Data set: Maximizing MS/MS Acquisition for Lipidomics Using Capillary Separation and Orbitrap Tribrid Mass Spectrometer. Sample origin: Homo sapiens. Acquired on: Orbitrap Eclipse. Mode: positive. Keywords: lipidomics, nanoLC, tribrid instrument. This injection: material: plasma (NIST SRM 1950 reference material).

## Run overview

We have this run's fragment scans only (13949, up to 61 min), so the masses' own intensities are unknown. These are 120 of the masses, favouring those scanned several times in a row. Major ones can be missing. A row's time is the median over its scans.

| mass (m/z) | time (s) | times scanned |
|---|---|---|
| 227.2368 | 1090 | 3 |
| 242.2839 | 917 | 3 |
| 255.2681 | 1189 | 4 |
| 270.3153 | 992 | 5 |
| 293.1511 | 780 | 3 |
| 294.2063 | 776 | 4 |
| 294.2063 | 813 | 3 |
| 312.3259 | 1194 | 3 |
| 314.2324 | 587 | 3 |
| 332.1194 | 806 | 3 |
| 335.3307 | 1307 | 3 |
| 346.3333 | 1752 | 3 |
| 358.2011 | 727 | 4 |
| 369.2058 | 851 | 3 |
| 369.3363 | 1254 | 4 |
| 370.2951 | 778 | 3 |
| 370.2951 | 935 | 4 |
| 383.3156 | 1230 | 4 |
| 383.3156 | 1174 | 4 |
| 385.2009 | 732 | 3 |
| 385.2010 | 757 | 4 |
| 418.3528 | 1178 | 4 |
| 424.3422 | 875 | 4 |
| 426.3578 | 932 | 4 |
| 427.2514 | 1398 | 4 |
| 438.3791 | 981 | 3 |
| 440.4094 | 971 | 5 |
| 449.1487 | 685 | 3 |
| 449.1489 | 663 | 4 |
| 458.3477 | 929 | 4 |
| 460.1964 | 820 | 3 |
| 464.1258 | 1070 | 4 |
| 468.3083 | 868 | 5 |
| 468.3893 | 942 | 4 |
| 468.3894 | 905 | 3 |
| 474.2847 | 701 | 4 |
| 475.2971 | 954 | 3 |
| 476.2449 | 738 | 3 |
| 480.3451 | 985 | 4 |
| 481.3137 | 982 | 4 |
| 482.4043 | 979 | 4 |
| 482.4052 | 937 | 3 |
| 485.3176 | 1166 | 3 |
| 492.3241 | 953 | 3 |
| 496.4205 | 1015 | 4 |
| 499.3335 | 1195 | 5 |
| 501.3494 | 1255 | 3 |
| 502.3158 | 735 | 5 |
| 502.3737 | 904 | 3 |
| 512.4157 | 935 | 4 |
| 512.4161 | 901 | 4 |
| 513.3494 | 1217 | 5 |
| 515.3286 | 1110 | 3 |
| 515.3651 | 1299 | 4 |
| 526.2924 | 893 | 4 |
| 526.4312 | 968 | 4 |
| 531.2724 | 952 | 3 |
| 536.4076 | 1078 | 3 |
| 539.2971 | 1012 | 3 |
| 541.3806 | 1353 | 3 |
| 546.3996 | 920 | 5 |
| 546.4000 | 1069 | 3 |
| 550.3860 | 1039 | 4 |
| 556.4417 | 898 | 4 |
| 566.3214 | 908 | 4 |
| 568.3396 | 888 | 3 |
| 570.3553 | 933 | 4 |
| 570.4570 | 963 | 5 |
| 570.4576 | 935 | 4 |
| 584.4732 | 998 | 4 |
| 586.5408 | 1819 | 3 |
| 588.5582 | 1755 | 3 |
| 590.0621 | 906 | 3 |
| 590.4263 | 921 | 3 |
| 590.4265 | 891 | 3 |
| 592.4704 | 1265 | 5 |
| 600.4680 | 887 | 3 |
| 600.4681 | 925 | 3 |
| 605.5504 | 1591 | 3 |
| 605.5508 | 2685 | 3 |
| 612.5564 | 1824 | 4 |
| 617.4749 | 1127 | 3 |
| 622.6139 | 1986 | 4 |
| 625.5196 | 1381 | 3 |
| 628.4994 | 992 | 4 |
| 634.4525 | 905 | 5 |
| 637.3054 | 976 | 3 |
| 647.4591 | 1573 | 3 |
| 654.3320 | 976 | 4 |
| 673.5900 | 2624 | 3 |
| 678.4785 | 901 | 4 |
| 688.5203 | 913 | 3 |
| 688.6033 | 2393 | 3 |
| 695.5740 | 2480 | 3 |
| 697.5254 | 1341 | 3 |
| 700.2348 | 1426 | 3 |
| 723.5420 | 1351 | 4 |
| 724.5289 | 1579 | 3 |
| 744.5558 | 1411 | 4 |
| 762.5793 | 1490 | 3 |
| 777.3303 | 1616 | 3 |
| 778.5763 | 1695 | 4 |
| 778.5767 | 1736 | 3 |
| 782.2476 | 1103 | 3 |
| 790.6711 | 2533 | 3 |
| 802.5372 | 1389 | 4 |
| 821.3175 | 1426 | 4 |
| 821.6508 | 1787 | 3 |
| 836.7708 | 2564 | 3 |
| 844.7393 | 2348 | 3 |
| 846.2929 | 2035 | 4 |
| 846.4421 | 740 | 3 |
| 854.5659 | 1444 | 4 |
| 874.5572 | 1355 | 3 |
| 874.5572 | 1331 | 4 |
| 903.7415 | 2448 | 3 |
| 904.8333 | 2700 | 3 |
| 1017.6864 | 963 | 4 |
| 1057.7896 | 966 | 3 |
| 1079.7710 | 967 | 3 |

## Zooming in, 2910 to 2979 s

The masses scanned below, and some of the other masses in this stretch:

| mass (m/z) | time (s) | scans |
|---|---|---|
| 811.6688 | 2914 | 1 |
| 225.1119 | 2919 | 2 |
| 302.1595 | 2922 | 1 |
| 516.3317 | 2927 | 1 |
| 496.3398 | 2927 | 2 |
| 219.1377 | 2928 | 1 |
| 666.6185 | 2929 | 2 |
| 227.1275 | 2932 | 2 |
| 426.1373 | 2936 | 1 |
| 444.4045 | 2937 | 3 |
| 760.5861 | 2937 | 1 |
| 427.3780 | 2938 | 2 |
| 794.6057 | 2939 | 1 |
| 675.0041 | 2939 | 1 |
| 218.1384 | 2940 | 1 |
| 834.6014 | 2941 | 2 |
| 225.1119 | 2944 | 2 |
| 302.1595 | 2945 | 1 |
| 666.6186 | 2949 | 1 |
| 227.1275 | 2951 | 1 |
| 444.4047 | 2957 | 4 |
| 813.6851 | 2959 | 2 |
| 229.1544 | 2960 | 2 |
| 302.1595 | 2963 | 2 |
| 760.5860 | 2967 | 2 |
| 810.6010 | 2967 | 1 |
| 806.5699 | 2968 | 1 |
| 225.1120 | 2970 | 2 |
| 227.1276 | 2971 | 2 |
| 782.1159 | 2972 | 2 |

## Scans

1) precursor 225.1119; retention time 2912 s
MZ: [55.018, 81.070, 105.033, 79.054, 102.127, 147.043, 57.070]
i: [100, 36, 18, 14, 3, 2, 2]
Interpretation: Ion C12H17O4+, likely [M+H]+ of C12H16O4; structure open.
Peak assignments: 105.033: C7H5O+; 81.070: C6H9+; 79.054: C6H7+; 55.018: C3H3O+
Possible structures for C12H16O4 [M+H]+ (probability): 0.10 (2-prop-2-enoyloxycyclohexyl) prop-2-enoate, C=CC(=O)OC1CCCCC1OC(=O)C=C; 0.08 (4-prop-2-enoyloxycyclohexyl) prop-2-enoate, C=CC(=O)OC1CCC(OC(=O)C=C)CC1; 0.03 (3-prop-2-enoyloxycyclohexyl) prop-2-enoate, C=CC(=O)OC1CCCC(OC(=O)C=C)C1; 0.79 other

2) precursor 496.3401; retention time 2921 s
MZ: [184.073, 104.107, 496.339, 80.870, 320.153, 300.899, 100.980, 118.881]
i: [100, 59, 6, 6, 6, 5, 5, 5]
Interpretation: LPC 16:0, C24H50NO7P, [M+H]+; lysophosphatidylcholine by its class-specific fragments.
Peak assignments: 496.339: C24H51NO7P+ (precursor); 184.073: C5H15NO4P+; 104.107: C5H14NO+

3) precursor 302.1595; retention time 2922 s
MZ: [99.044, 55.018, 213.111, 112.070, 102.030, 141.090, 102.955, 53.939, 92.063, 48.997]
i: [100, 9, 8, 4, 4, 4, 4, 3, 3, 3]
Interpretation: Ion C14H24NO6+, likely [M+NH4]+ of C14H20O6; structure open.
Peak assignments: 213.111: C11H17O4+; 99.044: C5H7O2+; 55.018: C3H3O+

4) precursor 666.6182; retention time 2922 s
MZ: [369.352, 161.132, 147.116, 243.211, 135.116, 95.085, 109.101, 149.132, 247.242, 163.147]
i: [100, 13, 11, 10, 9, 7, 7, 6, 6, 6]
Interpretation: Lipid: CE 18:2 (C45H76O2, [M+NH4]+).
Peak assignments: 369.352: C27H45+; 243.211: C18H27+; 161.132: C12H17+; 149.132: C11H17+; 147.116: C11H15+; 135.116: C10H15+; 109.101: C8H13+; 95.085: C7H11+

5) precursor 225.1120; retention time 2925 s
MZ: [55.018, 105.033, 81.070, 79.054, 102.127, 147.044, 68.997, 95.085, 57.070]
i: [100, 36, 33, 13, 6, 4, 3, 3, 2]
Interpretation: Ion formula C12H17O4+; adduct and structure open.
Peak assignments: 105.033: C7H5O+; 81.070: C6H9+; 79.054: C6H7+; 55.018: C3H3O+

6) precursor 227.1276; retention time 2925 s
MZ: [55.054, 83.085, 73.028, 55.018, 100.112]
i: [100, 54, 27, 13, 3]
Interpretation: Ion C12H19O4+, likely [M+H]+ of C12H18O4; structure open.
Peak assignments: 83.085: C6H11+; 73.028: C3H5O2+; 55.054: C4H7+; 55.018: C3H3O+
Possible structures for C12H18O4 [M+H]+ (probability): 0.49 1,6-Bis(acryloyloxy)hexane, C=CC(=O)OCCCCCCOC(=O)C=C; 0.07 (3-methyl-5-prop-2-enoyloxypentyl) prop-2-enoate, C=CC(=O)OCCC(C)CCOC(=O)C=C; 0.04 2-prop-2-enoyloxyhexyl prop-2-enoate, C=CC(=O)OCC(CCCC)OC(=O)C=C; 0.04 5-prop-2-enoyloxyhexyl prop-2-enoate, C=CC(=O)OCCCCC(C)OC(=O)C=C; 0.36 other

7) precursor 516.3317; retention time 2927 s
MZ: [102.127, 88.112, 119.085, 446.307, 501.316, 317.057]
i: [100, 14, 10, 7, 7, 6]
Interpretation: Ranked ion formulas (unconfirmed): C30H46NO6+, score 0.60. If C30H46NO6+: fragments: 119.085 C9H11+, 102.127 C6H16N+, 88.112 C5H14N+.

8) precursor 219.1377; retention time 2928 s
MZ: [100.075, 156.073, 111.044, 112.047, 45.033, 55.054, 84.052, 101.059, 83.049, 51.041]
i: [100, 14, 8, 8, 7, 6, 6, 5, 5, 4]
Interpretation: Small ions: 111.044 C6H7O2+, 101.059 C5H9O2+, 55.054 C4H7+, 45.033 C2H5O+.

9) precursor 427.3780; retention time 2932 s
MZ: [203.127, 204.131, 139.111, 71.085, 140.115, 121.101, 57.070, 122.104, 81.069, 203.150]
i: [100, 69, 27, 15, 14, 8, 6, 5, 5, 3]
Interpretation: Ion C26H51O4+, likely [M+H]+ of C26H50O4; structure open.
Peak assignments: 203.127: C10H19O4+; 139.111: C9H15O+; 121.101: C9H13+; 81.069: C6H9+; 71.085: C5H11+; 57.070: C4H9+

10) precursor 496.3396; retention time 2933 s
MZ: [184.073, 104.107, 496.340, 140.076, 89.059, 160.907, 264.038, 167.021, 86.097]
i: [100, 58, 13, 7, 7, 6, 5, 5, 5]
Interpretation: [M+H]+ of LPC 16:0, C24H50NO7P (rule-based lipid annotation). The spectrum gives chain length, not branching or attachment site.
Peak assignments: 496.340: C24H51NO7P+ (precursor); 184.073: C5H15NO4P+; 104.107: C5H14NO+; 86.097: C5H12N+

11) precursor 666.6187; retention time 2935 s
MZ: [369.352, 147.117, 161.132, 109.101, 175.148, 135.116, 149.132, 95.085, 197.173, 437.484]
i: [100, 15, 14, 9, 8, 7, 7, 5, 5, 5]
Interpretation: cholesteryl ester; CE 18:2; C45H76O2; [M+NH4]+.
Peak assignments: 369.352: C27H45+; 175.148: C13H19+; 161.132: C12H17+; 149.132: C11H17+; 147.117: C11H15+; 135.116: C10H15+; 109.101: C8H13+; 95.085: C7H11+

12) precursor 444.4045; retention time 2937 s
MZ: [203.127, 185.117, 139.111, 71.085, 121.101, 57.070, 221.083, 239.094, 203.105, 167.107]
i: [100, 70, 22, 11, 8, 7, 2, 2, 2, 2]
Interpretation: Ion C26H54NO4+, likely [M+NH4]+ of C26H50O4; structure open. Likely class: Fatty Acyls.
Peak assignments: 203.127: C10H19O4+; 185.117: C10H17O3+; 139.111: C9H15O+; 121.101: C9H13+; 71.085: C5H11+; 57.070: C4H9+
Possible structures for C26H50O4 [M+NH4]+ (probability): 0.22 bis (2ethylhexyl) sebacate, CCCCC(CC)COC(=O)CCCCCCCCC(=O)OCC(CC)CCCC; 0.08 Dioctyl sebacate, CCCCCCCCOC(=O)CCCCCCCCC(=O)OCCCCCCCC; 0.70 other

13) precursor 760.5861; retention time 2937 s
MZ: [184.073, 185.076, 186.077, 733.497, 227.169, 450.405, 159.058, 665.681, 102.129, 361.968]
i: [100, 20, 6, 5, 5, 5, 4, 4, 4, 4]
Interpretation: [M+H]+ of PC 34:1, C42H82NO8P (rule-based lipid annotation).
Peak assignments: 450.405: C25H57NO3P+; 184.073: C5H15NO4P+

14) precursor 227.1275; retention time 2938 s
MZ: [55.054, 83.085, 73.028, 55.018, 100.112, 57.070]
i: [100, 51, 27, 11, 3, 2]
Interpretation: Ion C12H19O4+, likely [M+H]+ of C12H18O4; structure open.
Peak assignments: 83.085: C6H11+; 73.028: C3H5O2+; 55.054: C4H7+; 55.018: C3H3O+
Possible structures for C12H18O4 [M+H]+ (probability): 0.49 1,6-Bis(acryloyloxy)hexane, C=CC(=O)OCCCCCCOC(=O)C=C; 0.07 (3-methyl-5-prop-2-enoyloxypentyl) prop-2-enoate, C=CC(=O)OCCC(C)CCOC(=O)C=C; 0.04 2-prop-2-enoyloxyhexyl prop-2-enoate, C=CC(=O)OCC(CCCC)OC(=O)C=C; 0.04 5-prop-2-enoyloxyhexyl prop-2-enoate, C=CC(=O)OCCCCC(C)OC(=O)C=C; 0.36 other

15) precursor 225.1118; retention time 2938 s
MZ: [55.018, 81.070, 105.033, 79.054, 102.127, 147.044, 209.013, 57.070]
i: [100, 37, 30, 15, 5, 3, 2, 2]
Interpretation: Ion C12H17O4+, likely [M+H]+ of C12H16O4; structure open.
Peak assignments: 105.033: C7H5O+; 81.070: C6H9+; 79.054: C6H7+; 55.018: C3H3O+
Possible structures for C12H16O4 [M+H]+ (probability): 0.10 (2-prop-2-enoyloxycyclohexyl) prop-2-enoate, C=CC(=O)OC1CCCCC1OC(=O)C=C; 0.08 (4-prop-2-enoyloxycyclohexyl) prop-2-enoate, C=CC(=O)OC1CCC(OC(=O)C=C)CC1; 0.03 (3-prop-2-enoyloxycyclohexyl) prop-2-enoate, C=CC(=O)OC1CCCC(OC(=O)C=C)C1; 0.79 other

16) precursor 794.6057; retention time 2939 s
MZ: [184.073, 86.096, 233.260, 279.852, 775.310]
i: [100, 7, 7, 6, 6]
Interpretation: Level 3: PC O-38:5 | C46H84NO7P | [M+H]+.
Peak assignments: 184.073: C5H15NO4P+; 86.096: C5H12N+

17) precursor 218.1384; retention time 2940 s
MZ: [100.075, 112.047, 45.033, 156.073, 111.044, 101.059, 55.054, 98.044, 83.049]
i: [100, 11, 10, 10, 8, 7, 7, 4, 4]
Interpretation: Ion formula C10H20NO4+; adduct and structure open.
Peak assignments: 111.044: C6H7O2+; 101.059: C5H9O2+; 100.075: C5H10NO+; 83.049: C5H7O+; 55.054: C4H7+; 45.033: C2H5O+

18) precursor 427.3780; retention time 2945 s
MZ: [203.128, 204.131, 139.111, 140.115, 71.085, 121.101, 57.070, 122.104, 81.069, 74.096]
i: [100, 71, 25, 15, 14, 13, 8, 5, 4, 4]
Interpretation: Ion C26H51O4+, likely [M+H]+ of C26H50O4; structure open.
Peak assignments: 203.128: C10H19O4+; 139.111: C9H15O+; 121.101: C9H13+; 81.069: C6H9+; 71.085: C5H11+; 57.070: C4H9+

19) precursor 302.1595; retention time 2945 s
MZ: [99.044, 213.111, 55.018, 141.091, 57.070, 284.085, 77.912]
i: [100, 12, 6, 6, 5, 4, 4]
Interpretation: Ion C14H24NO6+, likely [M+NH4]+ of C14H20O6; structure open.
Peak assignments: 213.111: C11H17O4+; 141.091: C8H13O2+; 99.044: C5H7O2+; 57.070: C4H9+; 55.018: C3H3O+

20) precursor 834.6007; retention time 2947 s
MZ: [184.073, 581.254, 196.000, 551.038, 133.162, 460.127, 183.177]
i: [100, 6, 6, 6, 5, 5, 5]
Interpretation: Lipid: PC 40:6 (C48H84NO8P, [M+H]+).
Peak assignments: 196.000: C4H7NO6P+; 184.073: C5H15NO4P+

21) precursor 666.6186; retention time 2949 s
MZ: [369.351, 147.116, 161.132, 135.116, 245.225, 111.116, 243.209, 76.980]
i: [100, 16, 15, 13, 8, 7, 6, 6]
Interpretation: Lipid: CE 18:2 (C45H76O2, [M+NH4]+). The chain is known only by its carbons and double bonds.
Peak assignments: 369.351: C27H45+; 245.225: C18H29+; 243.209: C18H27+; 161.132: C12H17+; 147.116: C11H15+; 135.116: C10H15+; 111.116: C8H15+

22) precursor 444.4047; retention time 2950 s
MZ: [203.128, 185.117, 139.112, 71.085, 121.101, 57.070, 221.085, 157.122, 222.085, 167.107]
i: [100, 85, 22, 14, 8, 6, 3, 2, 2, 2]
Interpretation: Ion formula C26H54NO4+; adduct and structure open.
Peak assignments: 203.128: C10H19O4+; 185.117: C10H17O3+; 139.112: C9H15O+; 121.101: C9H13+; 71.085: C5H11+; 57.070: C4H9+

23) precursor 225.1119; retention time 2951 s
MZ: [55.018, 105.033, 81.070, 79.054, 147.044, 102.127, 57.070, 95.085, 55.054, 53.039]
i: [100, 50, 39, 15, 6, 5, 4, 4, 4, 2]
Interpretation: Ion C12H17O4+, likely [M+H]+ of C12H16O4; structure open.
Peak assignments: 147.044: C9H7O2+; 105.033: C7H5O+; 81.070: C6H9+; 79.054: C6H7+; 55.018: C3H3O+
Possible structures for C12H16O4 [M+H]+ (probability): 0.10 (2-prop-2-enoyloxycyclohexyl) prop-2-enoate, C=CC(=O)OC1CCCCC1OC(=O)C=C; 0.08 (4-prop-2-enoyloxycyclohexyl) prop-2-enoate, C=CC(=O)OC1CCC(OC(=O)C=C)CC1; 0.03 (3-prop-2-enoyloxycyclohexyl) prop-2-enoate, C=CC(=O)OC1CCCC(OC(=O)C=C)C1; 0.79 other

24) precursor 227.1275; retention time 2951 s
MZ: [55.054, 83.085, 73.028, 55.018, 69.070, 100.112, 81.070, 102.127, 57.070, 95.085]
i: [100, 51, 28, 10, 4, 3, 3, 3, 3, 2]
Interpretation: Ion C12H19O4+, likely [M+H]+ of C12H18O4; structure open.
Peak assignments: 83.085: C6H11+; 73.028: C3H5O2+; 55.054: C4H7+; 55.018: C3H3O+
Possible structures for C12H18O4 [M+H]+ (probability): 0.48 1,6-Bis(acryloyloxy)hexane, C=CC(=O)OCCCCCCOC(=O)C=C; 0.07 (3-methyl-5-prop-2-enoyloxypentyl) prop-2-enoate, C=CC(=O)OCCC(C)CCOC(=O)C=C; 0.04 2-prop-2-enoyloxyhexyl prop-2-enoate, C=CC(=O)OCC(CCCC)OC(=O)C=C; 0.04 5-prop-2-enoyloxyhexyl prop-2-enoate, C=CC(=O)OCCCCC(C)OC(=O)C=C; 0.37 other

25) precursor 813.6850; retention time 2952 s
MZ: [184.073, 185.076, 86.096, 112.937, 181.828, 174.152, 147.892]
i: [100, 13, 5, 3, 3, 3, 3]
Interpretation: [M+H]+ of SM 42:2;O2, C47H93N2O6P (rule-based lipid annotation).
Peak assignments: 184.073: C5H15NO4P+; 86.096: C5H12N+

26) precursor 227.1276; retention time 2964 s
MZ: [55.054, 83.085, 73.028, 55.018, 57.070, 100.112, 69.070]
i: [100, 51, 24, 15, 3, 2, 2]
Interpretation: Ion C12H19O4+, likely [M+H]+ of C12H18O4; structure open.
Peak assignments: 83.085: C6H11+; 73.028: C3H5O2+; 55.054: C4H7+; 55.018: C3H3O+
Possible structures for C12H18O4 [M+H]+ (probability): 0.49 1,6-Bis(acryloyloxy)hexane, C=CC(=O)OCCCCCCOC(=O)C=C; 0.07 (3-methyl-5-prop-2-enoyloxypentyl) prop-2-enoate, C=CC(=O)OCCC(C)CCOC(=O)C=C; 0.04 2-prop-2-enoyloxyhexyl prop-2-enoate, C=CC(=O)OCC(CCCC)OC(=O)C=C; 0.04 5-prop-2-enoyloxyhexyl prop-2-enoate, C=CC(=O)OCCCCC(C)OC(=O)C=C; 0.36 other

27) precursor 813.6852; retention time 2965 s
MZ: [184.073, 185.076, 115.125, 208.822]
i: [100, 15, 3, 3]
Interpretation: [M+H]+ of SM 42:2;O2, C47H93N2O6P.
Peak assignments: 184.073: C5H15NO4P+

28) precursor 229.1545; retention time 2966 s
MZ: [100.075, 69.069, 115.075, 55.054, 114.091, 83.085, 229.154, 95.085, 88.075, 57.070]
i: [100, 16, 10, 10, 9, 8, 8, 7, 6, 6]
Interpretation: Tentative composition C11H21N2O3+.
Peak assignments: 229.154: C11H21N2O3+ (precursor); 115.075: C6H11O2+; 114.091: C6H12NO+; 100.075: C5H10NO+; 95.085: C7H11+; 88.075: C4H10NO+; 83.085: C6H11+; 69.069: C5H9+; 57.070: C4H9+; 55.054: C4H7+

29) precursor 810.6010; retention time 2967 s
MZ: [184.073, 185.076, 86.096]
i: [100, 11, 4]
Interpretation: Fragments are those of a phosphatidylcholine. Mass fits PC 38:4, C46H84NO8P, as [M+H]+.
Peak assignments: 184.073: C5H15NO4P+

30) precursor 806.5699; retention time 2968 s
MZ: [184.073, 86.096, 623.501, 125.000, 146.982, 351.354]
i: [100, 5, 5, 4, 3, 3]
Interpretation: Ion C46H81NO8P+, likely [M+H]+ of C46H80NO8P; structure open.
Peak assignments: 184.073: C5H15NO4P+; 86.096: C5H12N+

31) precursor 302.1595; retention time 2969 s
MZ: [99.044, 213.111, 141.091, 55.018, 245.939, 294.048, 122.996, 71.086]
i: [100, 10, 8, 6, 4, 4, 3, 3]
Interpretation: Ion C14H24NO6+, likely [M+NH4]+ of C14H20O6; structure open.
Peak assignments: 213.111: C11H17O4+; 141.091: C8H13O2+; 99.044: C5H7O2+; 55.018: C3H3O+

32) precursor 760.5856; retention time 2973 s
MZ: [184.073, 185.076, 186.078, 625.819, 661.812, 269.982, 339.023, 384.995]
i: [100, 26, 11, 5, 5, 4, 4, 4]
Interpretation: phosphatidylcholine; PC 34:1; C42H82NO8P; [M+H]+.
Peak assignments: 184.073: C5H15NO4P+

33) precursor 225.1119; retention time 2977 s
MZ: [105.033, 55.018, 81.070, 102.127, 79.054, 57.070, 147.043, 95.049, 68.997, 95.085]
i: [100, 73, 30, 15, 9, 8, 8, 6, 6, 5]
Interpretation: Ion C12H17O4+, likely [M+H]+ of C12H16O4; structure open.
Peak assignments: 147.043: C9H7O2+; 105.033: C7H5O+; 95.085: C7H11+; 95.049: C6H7O+; 81.070: C6H9+; 79.054: C6H7+; 68.997: C3HO2+; 57.070: C4H9+; 55.018: C3H3O+
Possible structures for C12H16O4 [M+H]+ (probability): 0.10 (2-prop-2-enoyloxycyclohexyl) prop-2-enoate, C=CC(=O)OC1CCCCC1OC(=O)C=C; 0.08 (4-prop-2-enoyloxycyclohexyl) prop-2-enoate, C=CC(=O)OC1CCC(OC(=O)C=C)CC1; 0.03 (3-prop-2-enoyloxycyclohexyl) prop-2-enoate, C=CC(=O)OC1CCCC(OC(=O)C=C)C1; 0.79 other

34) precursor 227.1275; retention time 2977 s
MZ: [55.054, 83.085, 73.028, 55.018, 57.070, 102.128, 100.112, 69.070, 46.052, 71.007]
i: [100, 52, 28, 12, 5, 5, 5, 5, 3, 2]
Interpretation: Ion C12H19O4+, likely [M+H]+ of C12H18O4; structure open.
Peak assignments: 83.085: C6H11+; 73.028: C3H5O2+; 69.070: C5H9+; 57.070: C4H9+; 55.054: C4H7+; 55.018: C3H3O+
Possible structures for C12H18O4 [M+H]+ (probability): 0.49 1,6-Bis(acryloyloxy)hexane, C=CC(=O)OCCCCCCOC(=O)C=C; 0.07 (3-methyl-5-prop-2-enoyloxypentyl) prop-2-enoate, C=CC(=O)OCCC(C)CCOC(=O)C=C; 0.04 2-prop-2-enoyloxyhexyl prop-2-enoate, C=CC(=O)OCC(CCCC)OC(=O)C=C; 0.04 5-prop-2-enoyloxyhexyl prop-2-enoate, C=CC(=O)OCCCCC(C)OC(=O)C=C; 0.36 other

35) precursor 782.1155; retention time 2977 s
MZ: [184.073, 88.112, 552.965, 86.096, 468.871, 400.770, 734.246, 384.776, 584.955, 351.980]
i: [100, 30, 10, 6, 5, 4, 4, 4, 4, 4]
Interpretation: Small ions: 88.112 C5H14N+, 86.096 C5H12N+.

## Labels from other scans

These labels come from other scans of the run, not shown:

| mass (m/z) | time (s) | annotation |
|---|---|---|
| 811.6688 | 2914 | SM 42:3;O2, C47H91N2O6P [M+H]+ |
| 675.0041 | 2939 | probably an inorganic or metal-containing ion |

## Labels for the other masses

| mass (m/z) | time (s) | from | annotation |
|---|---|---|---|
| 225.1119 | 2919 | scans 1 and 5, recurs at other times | probably C12H16O4 [M+H]+ (perhaps background, or a peak's tail) |
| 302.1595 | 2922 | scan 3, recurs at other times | probably C14H20O6 [M+NH4]+ (perhaps background, or a peak's tail) |
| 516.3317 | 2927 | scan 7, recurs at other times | unknown (perhaps background, or a peak's tail) |
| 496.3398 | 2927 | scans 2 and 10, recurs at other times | LPC 16:0, C24H50NO7P [M+H]+ (perhaps background, or a peak's tail) |
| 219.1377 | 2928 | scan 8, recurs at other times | unknown (perhaps background, or a peak's tail) |
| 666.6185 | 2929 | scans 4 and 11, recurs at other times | CE 18:2, C45H76O2 [M+NH4]+ (perhaps background, or a peak's tail) |
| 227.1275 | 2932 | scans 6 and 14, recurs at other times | probably C12H18O4 [M+H]+ (perhaps background, or a peak's tail) |
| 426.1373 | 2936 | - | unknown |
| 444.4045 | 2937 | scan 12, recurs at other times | probably C26H50O4 [M+NH4]+ (perhaps background, or a peak's tail) |
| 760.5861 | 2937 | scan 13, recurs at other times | PC 34:1, C42H82NO8P [M+H]+ (perhaps background, or a peak's tail) |
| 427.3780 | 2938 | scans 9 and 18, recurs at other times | probably C26H50O4 [M+H]+ (perhaps background, or a peak's tail) |
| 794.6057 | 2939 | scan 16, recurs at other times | PC O-38:5, C46H84NO7P [M+H]+ (perhaps background, or a peak's tail) |
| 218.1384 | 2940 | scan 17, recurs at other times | C10H20NO4+ (perhaps background, or a peak's tail) |
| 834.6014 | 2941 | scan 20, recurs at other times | PC 40:6, C48H84NO8P [M+H]+ (perhaps background, or a peak's tail) |
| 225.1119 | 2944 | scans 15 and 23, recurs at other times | probably C12H16O4 [M+H]+ (perhaps background, or a peak's tail) |
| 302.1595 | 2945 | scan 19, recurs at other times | probably C14H20O6 [M+NH4]+ (perhaps background, or a peak's tail) |
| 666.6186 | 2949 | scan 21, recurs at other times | CE 18:2, C45H76O2 [M+NH4]+ (perhaps background, or a peak's tail) |
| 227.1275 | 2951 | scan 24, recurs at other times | probably C12H18O4 [M+H]+ (perhaps background, or a peak's tail) |
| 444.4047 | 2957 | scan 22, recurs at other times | C26H54NO4+ (perhaps background, or a peak's tail) |
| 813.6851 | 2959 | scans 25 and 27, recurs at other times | SM 42:2;O2, C47H93N2O6P [M+H]+ (perhaps background, or a peak's tail) |
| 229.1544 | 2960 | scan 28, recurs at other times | tentatively C11H21N2O3+ (perhaps background, or a peak's tail) |
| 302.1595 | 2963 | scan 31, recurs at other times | probably C14H20O6 [M+NH4]+ (perhaps background, or a peak's tail) |
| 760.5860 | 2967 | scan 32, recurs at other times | PC 34:1, C42H82NO8P [M+H]+ (perhaps background, or a peak's tail) |
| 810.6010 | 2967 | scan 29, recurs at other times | PC 38:4, C46H84NO8P [M+H]+ (perhaps background, or a peak's tail) |
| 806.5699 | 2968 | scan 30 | probably C46H80NO8P [M+H]+ |
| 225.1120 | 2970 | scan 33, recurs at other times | probably C12H16O4 [M+H]+ (perhaps background, or a peak's tail) |
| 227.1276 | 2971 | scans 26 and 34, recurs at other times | probably C12H18O4 [M+H]+ (perhaps background, or a peak's tail) |
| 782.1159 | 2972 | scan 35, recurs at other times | unknown (perhaps background, or a peak's tail) |